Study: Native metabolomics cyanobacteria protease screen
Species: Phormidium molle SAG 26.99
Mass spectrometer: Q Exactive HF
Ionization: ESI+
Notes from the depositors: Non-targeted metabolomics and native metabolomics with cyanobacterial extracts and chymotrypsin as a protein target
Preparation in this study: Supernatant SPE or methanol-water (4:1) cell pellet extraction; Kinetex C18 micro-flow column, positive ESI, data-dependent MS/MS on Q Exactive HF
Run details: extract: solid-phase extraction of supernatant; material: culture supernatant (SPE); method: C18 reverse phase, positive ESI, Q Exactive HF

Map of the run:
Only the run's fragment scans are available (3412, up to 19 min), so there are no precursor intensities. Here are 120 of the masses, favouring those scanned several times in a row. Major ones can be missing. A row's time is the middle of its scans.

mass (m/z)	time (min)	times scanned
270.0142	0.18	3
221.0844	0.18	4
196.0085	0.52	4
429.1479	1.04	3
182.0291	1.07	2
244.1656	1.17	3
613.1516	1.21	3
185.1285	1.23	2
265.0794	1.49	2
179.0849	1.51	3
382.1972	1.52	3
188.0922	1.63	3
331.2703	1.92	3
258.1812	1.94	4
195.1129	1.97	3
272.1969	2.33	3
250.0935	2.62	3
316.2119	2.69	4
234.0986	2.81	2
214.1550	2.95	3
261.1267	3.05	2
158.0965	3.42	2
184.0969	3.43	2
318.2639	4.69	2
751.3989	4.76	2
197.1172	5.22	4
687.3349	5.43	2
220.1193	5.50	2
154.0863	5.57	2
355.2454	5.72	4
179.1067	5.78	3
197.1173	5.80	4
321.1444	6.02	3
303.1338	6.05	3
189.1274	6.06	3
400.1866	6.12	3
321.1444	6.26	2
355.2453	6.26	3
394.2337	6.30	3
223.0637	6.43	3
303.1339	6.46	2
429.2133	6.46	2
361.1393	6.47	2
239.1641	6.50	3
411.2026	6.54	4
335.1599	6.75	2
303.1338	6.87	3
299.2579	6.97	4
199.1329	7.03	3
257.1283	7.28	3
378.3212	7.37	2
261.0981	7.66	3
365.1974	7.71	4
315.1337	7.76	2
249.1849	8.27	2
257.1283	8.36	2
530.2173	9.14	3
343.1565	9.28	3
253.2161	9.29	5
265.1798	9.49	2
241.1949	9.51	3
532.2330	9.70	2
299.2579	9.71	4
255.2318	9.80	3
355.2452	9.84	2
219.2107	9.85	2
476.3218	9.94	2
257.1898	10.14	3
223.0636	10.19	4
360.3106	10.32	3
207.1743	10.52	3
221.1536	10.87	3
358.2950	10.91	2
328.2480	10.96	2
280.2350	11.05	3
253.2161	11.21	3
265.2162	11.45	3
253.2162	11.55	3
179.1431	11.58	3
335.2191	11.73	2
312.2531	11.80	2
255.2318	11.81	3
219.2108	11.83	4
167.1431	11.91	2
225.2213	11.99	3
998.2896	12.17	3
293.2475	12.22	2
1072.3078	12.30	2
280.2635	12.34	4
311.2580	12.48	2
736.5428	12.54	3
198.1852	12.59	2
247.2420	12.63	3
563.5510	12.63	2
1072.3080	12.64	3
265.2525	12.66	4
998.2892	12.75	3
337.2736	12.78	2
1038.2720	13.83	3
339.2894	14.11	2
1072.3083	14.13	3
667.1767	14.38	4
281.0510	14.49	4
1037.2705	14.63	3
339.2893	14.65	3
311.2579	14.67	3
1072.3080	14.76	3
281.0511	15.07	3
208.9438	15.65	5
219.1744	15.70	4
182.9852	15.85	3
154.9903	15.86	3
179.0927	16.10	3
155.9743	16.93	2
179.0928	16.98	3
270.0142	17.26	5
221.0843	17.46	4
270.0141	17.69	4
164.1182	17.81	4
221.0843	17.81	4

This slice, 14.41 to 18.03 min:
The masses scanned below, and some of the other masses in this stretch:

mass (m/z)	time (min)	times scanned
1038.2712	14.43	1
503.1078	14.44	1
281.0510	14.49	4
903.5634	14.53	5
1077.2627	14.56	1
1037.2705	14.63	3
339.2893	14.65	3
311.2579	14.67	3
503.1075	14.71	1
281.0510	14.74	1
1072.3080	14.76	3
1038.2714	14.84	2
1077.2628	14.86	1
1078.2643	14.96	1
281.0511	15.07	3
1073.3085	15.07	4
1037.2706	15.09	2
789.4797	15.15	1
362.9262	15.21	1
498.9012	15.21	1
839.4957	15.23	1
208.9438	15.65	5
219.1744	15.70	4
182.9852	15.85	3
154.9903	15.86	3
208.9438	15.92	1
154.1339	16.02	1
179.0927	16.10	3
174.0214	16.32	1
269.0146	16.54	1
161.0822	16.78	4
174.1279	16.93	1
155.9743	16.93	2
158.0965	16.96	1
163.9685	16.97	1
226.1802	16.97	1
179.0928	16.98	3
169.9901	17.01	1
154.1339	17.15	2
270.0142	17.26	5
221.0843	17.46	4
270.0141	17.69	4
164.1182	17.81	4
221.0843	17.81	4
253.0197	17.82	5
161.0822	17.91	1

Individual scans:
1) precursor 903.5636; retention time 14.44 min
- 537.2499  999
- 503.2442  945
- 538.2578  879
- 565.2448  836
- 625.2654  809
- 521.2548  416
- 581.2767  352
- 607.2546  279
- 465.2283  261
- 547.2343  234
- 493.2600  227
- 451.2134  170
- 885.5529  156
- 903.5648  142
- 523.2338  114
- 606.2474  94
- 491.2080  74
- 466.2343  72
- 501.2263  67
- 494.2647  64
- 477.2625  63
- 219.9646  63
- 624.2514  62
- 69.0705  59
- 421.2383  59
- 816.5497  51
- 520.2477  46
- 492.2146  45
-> [M+H]+ of C55H74N4O7; a weak lead is C=Cc1c(C)c2cc3nc(c4c5nc(cc6[nH]c(cc1[nH]2)c(C)c6CC)C(C)=C5C(=O)OC4(O)C(=O)OC)C(CCC(=O)OCC=C(C)CCCC(C)CCCC(C)CCCC(C)C)C3C or something close to it. Class: Tetrapyrroles and derivatives.
Annotated peaks:
  m/z 69.0705 C5H9+
  m/z 421.2383 C27H33O4+
  m/z 465.2283 C28H33O6+
  m/z 492.2146 C27H30N3O6+
  m/z 523.2338 C31H31N4O4+
  m/z 537.2499 C32H33N4O4+
  m/z 538.2578 C29H36N3O7+
  m/z 547.2343 C33H31N4O4+
  m/z 565.2448 C33H33N4O5+
  m/z 581.2767 C34H37N4O5+
  m/z 885.5529 C55H73N4O6+ loss of H2O
  m/z 903.5648 C55H75N4O7+ precursor

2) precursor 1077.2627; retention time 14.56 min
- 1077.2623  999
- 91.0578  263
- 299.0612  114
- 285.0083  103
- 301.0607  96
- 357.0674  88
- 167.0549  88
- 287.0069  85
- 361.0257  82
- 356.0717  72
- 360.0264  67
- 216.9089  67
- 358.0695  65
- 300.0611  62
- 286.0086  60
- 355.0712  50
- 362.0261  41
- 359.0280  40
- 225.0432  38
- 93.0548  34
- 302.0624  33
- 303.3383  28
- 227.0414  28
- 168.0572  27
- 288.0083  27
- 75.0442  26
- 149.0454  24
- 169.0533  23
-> Low-mass fragments fit 93.0548 C3H9O3+, 75.0442 C3H7O2+.

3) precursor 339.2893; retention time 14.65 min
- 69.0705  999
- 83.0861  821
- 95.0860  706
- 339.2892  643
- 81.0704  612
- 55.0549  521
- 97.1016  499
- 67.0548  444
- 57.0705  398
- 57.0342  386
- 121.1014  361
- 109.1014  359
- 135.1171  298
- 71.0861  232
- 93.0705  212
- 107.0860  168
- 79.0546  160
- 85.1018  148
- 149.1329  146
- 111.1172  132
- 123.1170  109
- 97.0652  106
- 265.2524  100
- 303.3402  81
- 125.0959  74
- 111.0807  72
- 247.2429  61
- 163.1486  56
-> Ion formula C21H39O3+; adduct and structure open. Class: Glycerolipids.
Annotated peaks:
  m/z 55.0549 C4H7+
  m/z 57.0342 C3H5O+
  m/z 57.0705 C4H9+
  m/z 67.0548 C5H7+
  m/z 69.0705 C5H9+
  m/z 71.0861 C5H11+
  m/z 79.0546 C6H7+
  m/z 81.0704 C6H9+
  m/z 83.0861 C6H11+
  m/z 85.1018 C6H13+
  m/z 93.0705 C7H9+
  m/z 95.0860 C7H11+
  m/z 97.0652 C6H9O+
  m/z 97.1016 C7H13+
  m/z 107.0860 C8H11+
  m/z 109.1014 C8H13+
  m/z 111.0807 C7H11O+
  m/z 111.1172 C8H15+
  m/z 121.1014 C9H13+
  m/z 123.1170 C9H15+
  m/z 125.0959 C8H13O+
  m/z 135.1171 C10H15+
  m/z 149.1329 C11H17+
  m/z 163.1486 C12H19+
  m/z 247.2429 C18H31+ loss of C3H8O3
  m/z 265.2524 C18H33O+ loss of C3H6O2
  m/z 339.2892 C21H39O3+ precursor

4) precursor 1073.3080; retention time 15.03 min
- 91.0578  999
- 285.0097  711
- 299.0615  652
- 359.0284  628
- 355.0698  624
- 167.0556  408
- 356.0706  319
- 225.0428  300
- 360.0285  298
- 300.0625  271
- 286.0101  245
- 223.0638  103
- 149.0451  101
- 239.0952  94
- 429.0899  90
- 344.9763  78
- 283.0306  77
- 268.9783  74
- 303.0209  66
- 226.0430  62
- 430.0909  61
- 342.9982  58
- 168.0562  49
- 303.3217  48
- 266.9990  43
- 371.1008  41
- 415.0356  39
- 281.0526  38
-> Likely siloxane background ion.

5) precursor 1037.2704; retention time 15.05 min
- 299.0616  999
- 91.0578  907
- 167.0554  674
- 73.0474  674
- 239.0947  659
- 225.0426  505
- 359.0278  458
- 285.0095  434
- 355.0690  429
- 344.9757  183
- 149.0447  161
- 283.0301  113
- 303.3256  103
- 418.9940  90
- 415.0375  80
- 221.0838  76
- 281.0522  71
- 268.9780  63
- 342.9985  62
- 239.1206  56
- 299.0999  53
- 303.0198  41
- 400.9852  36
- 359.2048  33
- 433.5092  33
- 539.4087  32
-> Likely siloxane background ion.

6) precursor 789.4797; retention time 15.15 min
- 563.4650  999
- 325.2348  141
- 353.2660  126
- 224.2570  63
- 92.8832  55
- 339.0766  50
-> A weak lead: SQDG 30:0, C39H74O12S, [M+Na]+.
Annotated peaks:
  m/z 325.2348 C17H34NaO4+

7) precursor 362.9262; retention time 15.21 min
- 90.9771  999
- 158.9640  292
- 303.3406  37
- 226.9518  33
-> Likely salt cluster ion.

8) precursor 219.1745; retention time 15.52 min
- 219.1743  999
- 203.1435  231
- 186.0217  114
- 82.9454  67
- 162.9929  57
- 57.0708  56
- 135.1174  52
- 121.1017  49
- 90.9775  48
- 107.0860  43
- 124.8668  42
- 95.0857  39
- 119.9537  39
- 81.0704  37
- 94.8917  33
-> Ion formula C15H23O+; adduct and structure open.
Annotated peaks:
  m/z 57.0708 C4H9+
  m/z 81.0704 C6H9+
  m/z 95.0857 C7H11+
  m/z 107.0860 C8H11+
  m/z 121.1017 C9H13+ loss of C6H10O
  m/z 135.1174 C10H15+ loss of C5H8O
  m/z 203.1435 C14H19O+ loss of CH4
  m/z 219.1743 C15H23O+ precursor
Ranked candidates for C15H22O [M+H]+:
  0.17 beta-Sinensal, C=CC(=C)CCC=C(C)CCC=C(C)C=O
  0.07 alpha-Sinensal, C=CC(C)=CCC=C(C)CCC=C(C)C=O
  0.76 other

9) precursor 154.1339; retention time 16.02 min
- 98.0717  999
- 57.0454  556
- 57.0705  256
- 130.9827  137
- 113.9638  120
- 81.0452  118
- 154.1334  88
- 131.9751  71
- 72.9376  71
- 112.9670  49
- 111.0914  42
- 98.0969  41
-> C8H16N3+; most likely C8H15N3 as [M+H]+. No structure assigned.
Annotated peaks:
  m/z 57.0454 C2H5N2+ loss of C6H11N
  m/z 57.0705 C4H9+ loss of C4H7N3
  m/z 81.0452 C4H5N2+ loss of C4H11N
  m/z 98.0717 C4H8N3+ loss of C4H8
  m/z 98.0969 C6H12N+ loss of C2H4N2
  m/z 111.0914 C6H11N2+ loss of C2H5N
  m/z 154.1334 C8H16N3+ precursor

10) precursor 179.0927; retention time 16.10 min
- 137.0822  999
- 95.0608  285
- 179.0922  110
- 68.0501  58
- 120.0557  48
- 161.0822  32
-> Ion formula C8H11N4O+; adduct and structure open.
Annotated peaks:
  m/z 68.0501 C4H6N+
  m/z 95.0608 C5H7N2+ loss of C3H4N2O
  m/z 120.0557 C6H6N3+ loss of C2H5NO
  m/z 137.0822 C6H9N4+ loss of C2H2O
  m/z 179.0922 C8H11N4O+ precursor

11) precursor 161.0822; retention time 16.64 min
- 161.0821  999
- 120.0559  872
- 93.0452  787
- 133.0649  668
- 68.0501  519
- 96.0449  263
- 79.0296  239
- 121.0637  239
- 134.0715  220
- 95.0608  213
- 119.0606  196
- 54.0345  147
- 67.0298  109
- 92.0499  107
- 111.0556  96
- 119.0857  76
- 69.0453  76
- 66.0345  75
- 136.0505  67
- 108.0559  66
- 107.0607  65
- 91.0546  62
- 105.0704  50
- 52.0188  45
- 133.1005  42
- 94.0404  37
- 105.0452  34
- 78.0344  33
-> Ion formula C8H9N4+; adduct and structure open.
Annotated peaks:
  m/z 52.0188 C3H2N+
  m/z 54.0345 C3H4N+
  m/z 66.0345 C4H4N+ loss of C4H5N3
  m/z 67.0298 C3H3N2+ loss of C5H6N2
  m/z 68.0501 C4H6N+ loss of C4H3N3
  m/z 69.0453 C3H5N2+ loss of C5H4N2
  m/z 79.0296 C4H3N2+ loss of C4H6N2
  m/z 92.0499 C6H6N+ loss of C2H3N3
  m/z 93.0452 C5H5N2+ loss of C3H4N2
  m/z 94.0404 C4H4N3+ loss of C4H5N
  m/z 95.0608 C5H7N2+ loss of C3H2N2
  m/z 107.0607 C6H7N2+ loss of C2H2N2
  m/z 108.0559 C5H6N3+ loss of C3H3N
  m/z 119.0606 C7H7N2+ loss of CH2N2
  m/z 120.0559 C6H6N3+ loss of C2H3N
  m/z 121.0637 C6H7N3+•
  m/z 134.0715 C7H8N3+ loss of HCN
  m/z 161.0821 C8H9N4+ precursor

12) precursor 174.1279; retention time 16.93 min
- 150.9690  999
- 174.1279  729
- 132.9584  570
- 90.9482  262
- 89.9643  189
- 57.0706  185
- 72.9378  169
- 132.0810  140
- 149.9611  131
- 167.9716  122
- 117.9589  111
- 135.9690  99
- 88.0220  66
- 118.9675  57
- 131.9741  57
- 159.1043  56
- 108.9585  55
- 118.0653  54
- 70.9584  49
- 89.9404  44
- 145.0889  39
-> Ion formula C12H16N+; adduct and structure open. Much of the strong signal is not assigned to this ion.

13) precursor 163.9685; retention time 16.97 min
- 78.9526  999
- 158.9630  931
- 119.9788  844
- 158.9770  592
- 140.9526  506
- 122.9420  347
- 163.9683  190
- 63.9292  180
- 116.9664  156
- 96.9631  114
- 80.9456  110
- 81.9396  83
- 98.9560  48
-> Likely inorganic or metal-containing ion.

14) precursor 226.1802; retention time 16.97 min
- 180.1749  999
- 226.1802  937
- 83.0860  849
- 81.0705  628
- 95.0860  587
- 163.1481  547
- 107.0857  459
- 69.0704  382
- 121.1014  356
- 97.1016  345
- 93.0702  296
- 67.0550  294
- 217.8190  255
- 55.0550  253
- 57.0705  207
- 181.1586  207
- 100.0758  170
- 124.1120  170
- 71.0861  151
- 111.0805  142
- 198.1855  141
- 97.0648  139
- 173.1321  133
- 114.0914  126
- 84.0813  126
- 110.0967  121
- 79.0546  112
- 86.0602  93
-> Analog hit: FA 13:1;O2 | [M+H-H2O]+ | delta -0.9840 | +HN -O. Ion formula C13H24NO2+. Most simply O replaced by NH (such as acid to amide), position undetermined. The link is tentative.
Annotated peaks:
  m/z 55.0550 C4H7+
  m/z 57.0705 C4H9+
  m/z 67.0550 C5H7+
  m/z 69.0704 C5H9+
  m/z 71.0861 C5H11+
  m/z 79.0546 C6H7+
  m/z 81.0705 C6H9+
  m/z 83.0860 C6H11+
  m/z 84.0813 C5H10N+
  m/z 93.0702 C7H9+
  m/z 95.0860 C7H11+
  m/z 97.0648 C6H9O+
  m/z 97.1016 C7H13+
  m/z 100.0758 C5H10NO+
  m/z 107.0857 C8H11+
  m/z 110.0967 C7H12N+
  m/z 111.0805 C7H11O+
  m/z 114.0914 C6H12NO+
  m/z 121.1014 C9H13+
  m/z 124.1120 C8H14N+
  m/z 163.1481 C12H19+ loss of CH5NO2
  m/z 180.1749 C12H22N+ loss of CH2O2
  m/z 181.1586 C12H21O+ loss of CH3NO
  m/z 226.1802 C13H24NO2+ precursor

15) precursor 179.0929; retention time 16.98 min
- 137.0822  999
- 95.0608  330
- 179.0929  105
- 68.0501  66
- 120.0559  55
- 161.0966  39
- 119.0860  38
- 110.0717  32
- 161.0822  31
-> Ion formula C8H11N4O+; adduct and structure open.
Annotated peaks:
  m/z 68.0501 C4H6N+
  m/z 95.0608 C5H7N2+ loss of C3H4N2O
  m/z 120.0559 C6H6N3+ loss of C2H5NO
  m/z 137.0822 C6H9N4+ loss of C2H2O
  m/z 179.0929 C8H11N4O+ precursor

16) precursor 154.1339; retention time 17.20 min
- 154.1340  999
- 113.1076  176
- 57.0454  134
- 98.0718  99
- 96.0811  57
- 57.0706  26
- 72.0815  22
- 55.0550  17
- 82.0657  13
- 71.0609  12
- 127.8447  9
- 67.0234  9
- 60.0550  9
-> Ion formula C8H16N3+; adduct and structure open.
Annotated peaks:
  m/z 55.0550 C4H7+ loss of C4H9N3
  m/z 57.0454 C2H5N2+ loss of C6H11N
  m/z 57.0706 C4H9+ loss of C4H7N3
  m/z 71.0609 C3H7N2+ loss of C5H9N
  m/z 72.0815 C4H10N+ loss of C4H6N2
  m/z 82.0657 C5H8N+ loss of C3H8N2
  m/z 96.0811 C6H10N+ loss of C2H6N2
  m/z 98.0718 C4H8N3+ loss of C4H8
  m/z 113.1076 C6H13N2+ loss of C2H3N
  m/z 154.1340 C8H16N3+ precursor

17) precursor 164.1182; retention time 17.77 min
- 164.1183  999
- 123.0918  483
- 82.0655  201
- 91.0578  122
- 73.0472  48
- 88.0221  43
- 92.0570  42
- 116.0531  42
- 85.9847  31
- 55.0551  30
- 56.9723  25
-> Ion formula C9H14N3+; adduct and structure open.
Annotated peaks:
  m/z 55.0551 C4H7+
  m/z 82.0655 C5H8N+ loss of C4H6N2
  m/z 123.0918 C7H11N2+ loss of C2H3N
  m/z 164.1183 C9H14N3+ precursor

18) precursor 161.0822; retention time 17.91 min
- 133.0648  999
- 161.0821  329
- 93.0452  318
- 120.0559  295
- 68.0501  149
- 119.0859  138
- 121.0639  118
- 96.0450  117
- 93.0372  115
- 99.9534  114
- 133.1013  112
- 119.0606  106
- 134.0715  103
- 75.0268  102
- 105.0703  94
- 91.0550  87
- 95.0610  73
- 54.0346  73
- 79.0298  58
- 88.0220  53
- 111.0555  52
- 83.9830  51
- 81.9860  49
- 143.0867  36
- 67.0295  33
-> Ion formula C8H9N4+; adduct and structure open.
Annotated peaks:
  m/z 54.0346 C3H4N+
  m/z 68.0501 C4H6N+ loss of C4H3N3
  m/z 79.0298 C4H3N2+ loss of C4H6N2
  m/z 93.0452 C5H5N2+ loss of C3H4N2
  m/z 95.0610 C5H7N2+ loss of C3H2N2
  m/z 119.0606 C7H7N2+ loss of CH2N2
  m/z 120.0559 C6H6N3+ loss of C2H3N
  m/z 121.0639 C6H7N3+•
  m/z 133.0648 C7H7N3+•
  m/z 134.0715 C7H8N3+ loss of HCN
  m/z 161.0821 C8H9N4+ precursor

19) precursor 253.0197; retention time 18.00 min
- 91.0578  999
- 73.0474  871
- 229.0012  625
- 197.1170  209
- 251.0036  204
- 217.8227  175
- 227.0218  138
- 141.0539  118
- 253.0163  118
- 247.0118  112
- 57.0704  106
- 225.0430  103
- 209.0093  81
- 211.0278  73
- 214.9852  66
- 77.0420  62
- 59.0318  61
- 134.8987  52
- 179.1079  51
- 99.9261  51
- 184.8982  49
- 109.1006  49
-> Probably not a sample metabolite as such: iron adduct ion, FeC7H17O4S+.

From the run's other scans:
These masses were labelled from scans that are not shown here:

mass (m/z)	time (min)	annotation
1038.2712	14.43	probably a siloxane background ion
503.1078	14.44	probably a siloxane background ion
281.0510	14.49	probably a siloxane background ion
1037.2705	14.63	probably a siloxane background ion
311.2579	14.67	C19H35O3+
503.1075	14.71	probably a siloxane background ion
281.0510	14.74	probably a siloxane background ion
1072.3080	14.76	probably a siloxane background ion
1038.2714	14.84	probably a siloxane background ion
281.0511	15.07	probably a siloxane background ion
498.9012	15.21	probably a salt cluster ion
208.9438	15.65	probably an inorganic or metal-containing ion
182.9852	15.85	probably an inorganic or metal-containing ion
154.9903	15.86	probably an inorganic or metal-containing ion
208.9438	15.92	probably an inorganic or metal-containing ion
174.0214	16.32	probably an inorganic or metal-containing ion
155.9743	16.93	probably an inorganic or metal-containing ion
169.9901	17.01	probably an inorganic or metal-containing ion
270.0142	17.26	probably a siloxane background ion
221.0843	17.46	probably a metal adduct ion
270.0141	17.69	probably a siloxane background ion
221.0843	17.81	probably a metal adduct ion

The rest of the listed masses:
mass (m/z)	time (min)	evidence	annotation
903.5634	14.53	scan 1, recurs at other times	tentatively C=Cc1c(C)c2cc3nc(c4c5nc(cc6[nH]c(cc1[nH]2)c(C)c6CC)C(C)=C5C(=O)OC4(O)C(=O)OC)C(CCC(=O)OCC=C(C)CCCC(C)CCCC(C)CCCC(C)C)C3C or an isomer, C55H74N4O7 [M+H]+ (perhaps background, or a peak's tail)
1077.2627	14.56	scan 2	unknown
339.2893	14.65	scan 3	C21H39O3+
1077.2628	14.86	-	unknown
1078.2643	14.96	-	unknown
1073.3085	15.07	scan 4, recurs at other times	probably a siloxane background ion (perhaps background, or a peak's tail)
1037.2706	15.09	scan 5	probably a siloxane background ion
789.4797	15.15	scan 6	tentatively SQDG 30:0, C39H74O12S [M+Na]+
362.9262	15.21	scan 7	probably a salt cluster ion
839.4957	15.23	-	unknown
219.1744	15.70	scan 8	C15H23O+
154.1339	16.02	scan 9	probably C8H15N3 [M+H]+
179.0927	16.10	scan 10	C8H11N4O+
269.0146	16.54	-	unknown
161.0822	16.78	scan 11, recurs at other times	C8H9N4+ (perhaps background, or a peak's tail)
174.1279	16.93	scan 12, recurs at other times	probably C12H16N+ (the spectrum may be mixed) (perhaps background, or a peak's tail)
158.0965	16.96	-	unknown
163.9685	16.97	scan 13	probably an inorganic or metal-containing ion
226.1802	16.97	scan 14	C13H24NO2+
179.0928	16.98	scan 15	C8H11N4O+
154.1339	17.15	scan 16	C8H16N3+
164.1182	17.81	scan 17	C9H14N3+
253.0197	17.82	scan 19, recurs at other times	probably an iron adduct ion (perhaps background, or a peak's tail)
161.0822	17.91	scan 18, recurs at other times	C8H9N4+ (perhaps background, or a peak's tail)